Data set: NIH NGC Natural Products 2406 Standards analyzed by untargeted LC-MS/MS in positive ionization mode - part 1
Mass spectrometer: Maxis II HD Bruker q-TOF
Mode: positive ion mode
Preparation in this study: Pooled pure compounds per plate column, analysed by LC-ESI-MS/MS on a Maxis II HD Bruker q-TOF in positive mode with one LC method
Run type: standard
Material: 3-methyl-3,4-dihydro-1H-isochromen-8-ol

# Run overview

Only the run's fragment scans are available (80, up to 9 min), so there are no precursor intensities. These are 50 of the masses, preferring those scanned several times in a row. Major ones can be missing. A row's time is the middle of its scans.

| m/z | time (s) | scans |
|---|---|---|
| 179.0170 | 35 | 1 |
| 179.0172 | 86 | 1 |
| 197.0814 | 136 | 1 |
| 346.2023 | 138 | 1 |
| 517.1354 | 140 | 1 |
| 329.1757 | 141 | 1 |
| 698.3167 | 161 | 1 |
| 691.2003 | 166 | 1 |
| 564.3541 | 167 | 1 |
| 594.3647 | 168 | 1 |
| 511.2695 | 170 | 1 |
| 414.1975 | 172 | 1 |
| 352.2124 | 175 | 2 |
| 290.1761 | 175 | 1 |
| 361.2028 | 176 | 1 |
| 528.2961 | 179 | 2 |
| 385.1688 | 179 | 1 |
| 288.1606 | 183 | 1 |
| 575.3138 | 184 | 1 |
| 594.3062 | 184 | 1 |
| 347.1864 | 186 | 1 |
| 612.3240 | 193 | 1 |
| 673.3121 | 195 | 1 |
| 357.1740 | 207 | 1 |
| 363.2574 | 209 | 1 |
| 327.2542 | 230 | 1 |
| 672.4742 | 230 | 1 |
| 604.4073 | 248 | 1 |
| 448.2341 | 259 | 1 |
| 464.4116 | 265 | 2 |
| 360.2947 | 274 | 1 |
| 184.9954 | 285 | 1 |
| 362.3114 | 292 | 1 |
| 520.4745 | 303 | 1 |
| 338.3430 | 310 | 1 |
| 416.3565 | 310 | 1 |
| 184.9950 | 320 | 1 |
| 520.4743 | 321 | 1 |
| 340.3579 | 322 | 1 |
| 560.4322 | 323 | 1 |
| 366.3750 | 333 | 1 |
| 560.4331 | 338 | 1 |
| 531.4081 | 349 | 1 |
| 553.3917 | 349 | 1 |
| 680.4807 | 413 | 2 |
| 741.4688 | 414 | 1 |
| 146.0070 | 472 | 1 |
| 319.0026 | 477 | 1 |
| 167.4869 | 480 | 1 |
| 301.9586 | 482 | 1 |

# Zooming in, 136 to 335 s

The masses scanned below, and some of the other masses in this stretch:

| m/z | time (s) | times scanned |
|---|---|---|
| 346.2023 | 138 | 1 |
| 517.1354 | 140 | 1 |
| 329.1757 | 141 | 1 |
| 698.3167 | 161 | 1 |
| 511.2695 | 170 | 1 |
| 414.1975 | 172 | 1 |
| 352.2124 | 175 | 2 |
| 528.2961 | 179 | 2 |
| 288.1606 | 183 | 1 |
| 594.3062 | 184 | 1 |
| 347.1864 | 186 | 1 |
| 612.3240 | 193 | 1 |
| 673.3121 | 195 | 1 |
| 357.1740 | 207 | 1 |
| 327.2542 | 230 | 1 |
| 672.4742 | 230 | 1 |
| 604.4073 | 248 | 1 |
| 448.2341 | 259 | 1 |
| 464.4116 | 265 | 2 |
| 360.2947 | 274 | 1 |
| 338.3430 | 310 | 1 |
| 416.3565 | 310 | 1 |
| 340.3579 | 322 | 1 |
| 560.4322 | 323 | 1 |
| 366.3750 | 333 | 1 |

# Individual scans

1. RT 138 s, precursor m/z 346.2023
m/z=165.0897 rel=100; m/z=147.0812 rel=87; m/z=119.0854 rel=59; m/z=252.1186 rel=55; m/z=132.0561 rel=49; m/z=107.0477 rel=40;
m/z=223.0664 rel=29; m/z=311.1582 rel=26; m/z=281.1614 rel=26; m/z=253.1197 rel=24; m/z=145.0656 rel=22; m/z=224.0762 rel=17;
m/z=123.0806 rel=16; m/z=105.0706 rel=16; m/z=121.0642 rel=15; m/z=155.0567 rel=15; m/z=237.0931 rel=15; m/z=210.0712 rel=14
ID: Best ion formula, uncertain: C20H28NO4+.
Fragment ions: 165.0897 = C10H13O2+; 147.0812 = C10H11O+; 145.0656 = C10H9O+; 123.0806 = C8H11O+; 121.0642 = C8H9O+; 119.0854 = C9H11+; 107.0477 = C7H7O+; 105.0706 = C8H9+

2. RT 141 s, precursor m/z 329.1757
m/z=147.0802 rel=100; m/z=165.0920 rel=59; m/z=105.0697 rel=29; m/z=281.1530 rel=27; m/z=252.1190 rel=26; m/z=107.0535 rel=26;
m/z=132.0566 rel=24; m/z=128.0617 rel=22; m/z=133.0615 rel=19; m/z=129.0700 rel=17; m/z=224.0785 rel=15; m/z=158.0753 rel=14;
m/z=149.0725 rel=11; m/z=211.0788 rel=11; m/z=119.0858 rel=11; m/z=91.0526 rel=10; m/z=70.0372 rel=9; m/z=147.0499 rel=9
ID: Best ion formula, uncertain: C20H25O4+.
Fragment ions: 281.1530 = C19H21O2+ (CH4O2 lost); 165.0920 = C10H13O2+; 147.0802 = C10H11O+; 129.0700 = C10H9+; 119.0858 = C9H11+; 105.0697 = C8H9+; 91.0526 = C7H7+

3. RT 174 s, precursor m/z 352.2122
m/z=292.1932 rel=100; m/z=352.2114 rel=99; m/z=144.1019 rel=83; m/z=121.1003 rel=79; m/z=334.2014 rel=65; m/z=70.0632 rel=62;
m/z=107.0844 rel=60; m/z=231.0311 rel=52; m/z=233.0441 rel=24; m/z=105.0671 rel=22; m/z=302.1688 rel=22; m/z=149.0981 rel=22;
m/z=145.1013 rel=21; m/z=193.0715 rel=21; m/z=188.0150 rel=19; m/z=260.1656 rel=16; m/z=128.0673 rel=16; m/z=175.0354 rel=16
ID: Best ion formula, uncertain: C19H30NO5+.
Fragment ions: 352.2114 = precursor; 334.2014 = C19H28NO4+ (H2O lost); 292.1932 = C17H26NO3+ (C2H4O2 lost); 260.1656 = C16H22NO2+ (C3H8O3 lost); 145.1013 = C11H13+; 144.1019 = C7H14NO2+; 121.1003 = C9H13+; 107.0844 = C8H11+

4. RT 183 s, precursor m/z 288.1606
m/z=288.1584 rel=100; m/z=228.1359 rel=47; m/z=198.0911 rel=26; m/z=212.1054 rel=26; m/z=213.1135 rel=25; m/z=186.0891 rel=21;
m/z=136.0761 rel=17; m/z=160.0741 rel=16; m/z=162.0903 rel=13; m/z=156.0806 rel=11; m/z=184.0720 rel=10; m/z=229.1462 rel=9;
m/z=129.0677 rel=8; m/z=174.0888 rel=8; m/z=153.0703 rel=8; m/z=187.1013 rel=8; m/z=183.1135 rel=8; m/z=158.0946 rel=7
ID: Best ion formula, uncertain: C17H22NO3+.
Fragment ions: 288.1584 = precursor; 228.1359 = C15H18NO+ (C2H4O2 lost); 212.1054 = C14H14NO+ (C3H8O2 lost); 198.0911 = C13H12NO+ (C4H10O2 lost); 162.0903 = C10H12NO+; 160.0741 = C10H10NO+; 156.0806 = C11H10N+; 153.0703 = C12H9+; 136.0761 = C8H10NO+

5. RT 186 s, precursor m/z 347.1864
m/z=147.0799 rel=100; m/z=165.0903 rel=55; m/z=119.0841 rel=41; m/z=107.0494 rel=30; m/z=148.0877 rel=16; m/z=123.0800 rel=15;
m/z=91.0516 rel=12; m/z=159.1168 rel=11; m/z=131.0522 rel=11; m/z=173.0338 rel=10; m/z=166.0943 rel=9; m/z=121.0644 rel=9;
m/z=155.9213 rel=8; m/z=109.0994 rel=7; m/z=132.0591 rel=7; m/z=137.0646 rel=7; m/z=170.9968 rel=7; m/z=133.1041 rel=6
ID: Best ion formula, uncertain: C20H27O5+.
Fragment ions: 165.0903 = C10H13O2+; 159.1168 = C12H15+; 147.0799 = C10H11O+; 123.0800 = C8H11O+; 121.0644 = C8H9O+; 119.0841 = C9H11+; 109.0994 = C8H13+; 107.0494 = C7H7O+

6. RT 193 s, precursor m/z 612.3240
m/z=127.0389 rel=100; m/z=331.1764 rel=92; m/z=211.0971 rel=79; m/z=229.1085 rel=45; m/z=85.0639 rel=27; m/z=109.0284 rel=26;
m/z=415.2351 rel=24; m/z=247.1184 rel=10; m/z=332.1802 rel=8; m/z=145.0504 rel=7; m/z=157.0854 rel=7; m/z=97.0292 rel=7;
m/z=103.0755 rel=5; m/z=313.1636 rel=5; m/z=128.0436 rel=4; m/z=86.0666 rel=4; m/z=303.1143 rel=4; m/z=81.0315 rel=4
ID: Best ion formula, uncertain: C27H50NO14+. Class: Saccharolipids.
Structure candidates for C27H46O14 [M+NH4]+, most likely first: CC(C)CC(=O)OCC1OC(OC2(CO)OC(CO)C(OC(=O)CC(C)C)C2OC(=O)CC(C)C)C(O)C(O)C1O 0.14; CCC(C)C(=O)OC1C(O)C(OC2(CO)OC(CO)C(O)C2OC(=O)CC(C)C)OC(CO)C1OC(=O)CC(C)C 0.10; CC(C)CC(=O)OC1C(O)C(CO)OC(OC2(CO)OC(CO)C(OC(=O)CC(C)C)C2OC(=O)CC(C)C)C1O 0.04; O-acyl sugar AS3, CCC(C)C(=O)OC1C(CO)OC(OC2(CO)OC(CO)C(O)C2O)C(OC(=O)C(C)CC)C1OC(=O)C(C)CC 0.04; CC(C)CC(=O)OC1C(CO)OC(OC2(CO)OC(CO)C(O)C2O)C(OC(=O)CC(C)C)C1OC(=O)CC(C)C 0.03; none of these 0.65
Fragment ions: 415.2351 = C21H35O8+; 331.1764 = C16H27O7+; 313.1636 = C16H25O6+; 247.1184 = C11H19O6+; 229.1085 = C11H17O5+; 211.0971 = C11H15O4+; 157.0854 = C8H13O3+; 145.0504 = C6H9O4+; 127.0389 = C6H7O3+; 109.0284 = C6H5O2+; 103.0755 = C5H11O2+; 97.0292 = C5H5O2+; 85.0639 = C5H9O+

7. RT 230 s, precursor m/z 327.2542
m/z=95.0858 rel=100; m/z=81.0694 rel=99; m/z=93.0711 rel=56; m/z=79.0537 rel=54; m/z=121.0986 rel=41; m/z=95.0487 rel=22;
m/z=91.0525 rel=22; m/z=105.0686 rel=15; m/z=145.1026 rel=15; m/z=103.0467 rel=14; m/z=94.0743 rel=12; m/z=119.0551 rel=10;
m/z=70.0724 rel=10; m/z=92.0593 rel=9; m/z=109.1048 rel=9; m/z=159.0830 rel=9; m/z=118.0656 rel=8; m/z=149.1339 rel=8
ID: Ion C19H35O4+, likely [M+H]+ of C19H34O4; structure open. Class: Fatty Acyls.
Fragment ions: 149.1339 = C11H17+; 145.1026 = C11H13+; 105.0686 = C8H9+; 95.0858 = C7H11+; 95.0487 = C6H7O+; 93.0711 = C7H9+; 91.0525 = C7H7+; 81.0694 = C6H9+; 79.0537 = C6H7+

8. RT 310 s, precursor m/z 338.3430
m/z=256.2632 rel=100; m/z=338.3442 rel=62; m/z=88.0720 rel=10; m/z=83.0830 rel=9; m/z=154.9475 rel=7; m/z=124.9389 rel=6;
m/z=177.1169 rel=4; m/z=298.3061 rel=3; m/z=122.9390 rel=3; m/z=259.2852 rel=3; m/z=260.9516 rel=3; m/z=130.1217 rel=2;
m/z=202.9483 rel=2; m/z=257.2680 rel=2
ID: Best ion formula, uncertain: C22H44NO+. A better scan would help confirm this.
Structure candidates for C22H43NO [M+H]+, most likely first: N-cyclohexylhexadecanamide, CCCCCCCCCCCCCCCC(=O)NC1CCCCC1 0.25; none of these 0.75
Fragment ions: 338.3442 = precursor; 256.2632 = C16H34NO+ (C6H10 lost)

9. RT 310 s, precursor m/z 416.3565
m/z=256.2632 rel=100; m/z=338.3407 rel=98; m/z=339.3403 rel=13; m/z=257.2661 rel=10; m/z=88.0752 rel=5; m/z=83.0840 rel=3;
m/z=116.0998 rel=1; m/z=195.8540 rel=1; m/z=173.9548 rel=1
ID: Best ion formula, uncertain: C27H46NO2+. A better scan would help confirm this.

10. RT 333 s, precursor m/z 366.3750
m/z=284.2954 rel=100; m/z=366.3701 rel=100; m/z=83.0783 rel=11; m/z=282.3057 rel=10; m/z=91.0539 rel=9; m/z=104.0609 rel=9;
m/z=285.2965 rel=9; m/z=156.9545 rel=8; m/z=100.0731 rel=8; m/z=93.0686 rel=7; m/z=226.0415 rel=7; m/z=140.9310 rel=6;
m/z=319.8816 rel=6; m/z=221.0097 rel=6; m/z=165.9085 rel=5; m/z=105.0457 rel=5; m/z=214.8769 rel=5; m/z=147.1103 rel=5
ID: Best ion formula, uncertain: C24H48NO+.
Fragment ions: 366.3701 = precursor; 284.2954 = C18H38NO+ (C6H10 lost); 93.0686 = C7H9+; 91.0539 = C7H7+

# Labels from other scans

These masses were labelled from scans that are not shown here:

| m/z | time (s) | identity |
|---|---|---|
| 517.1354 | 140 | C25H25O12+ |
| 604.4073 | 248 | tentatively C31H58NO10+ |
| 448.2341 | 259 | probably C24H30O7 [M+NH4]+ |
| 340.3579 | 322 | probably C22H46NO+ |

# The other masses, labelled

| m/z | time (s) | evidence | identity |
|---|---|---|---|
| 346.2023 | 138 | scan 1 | tentatively C20H28NO4+ |
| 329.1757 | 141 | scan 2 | tentatively C20H25O4+ |
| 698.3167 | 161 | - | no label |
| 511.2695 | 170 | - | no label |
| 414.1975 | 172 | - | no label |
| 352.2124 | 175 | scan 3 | tentatively C19H30NO5+ |
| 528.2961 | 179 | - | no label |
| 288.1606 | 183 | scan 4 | tentatively C17H22NO3+ |
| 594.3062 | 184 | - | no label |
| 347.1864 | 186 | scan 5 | tentatively C20H27O5+ |
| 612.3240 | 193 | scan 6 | tentatively C27H50NO14+ |
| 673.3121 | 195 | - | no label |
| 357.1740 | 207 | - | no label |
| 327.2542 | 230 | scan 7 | probably C19H34O4 [M+H]+ |
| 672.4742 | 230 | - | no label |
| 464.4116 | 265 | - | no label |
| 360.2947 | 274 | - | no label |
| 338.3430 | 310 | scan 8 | tentatively C22H44NO+ |
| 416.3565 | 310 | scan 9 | tentatively C27H46NO2+ |
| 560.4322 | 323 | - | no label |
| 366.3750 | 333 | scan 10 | tentatively C24H48NO+ |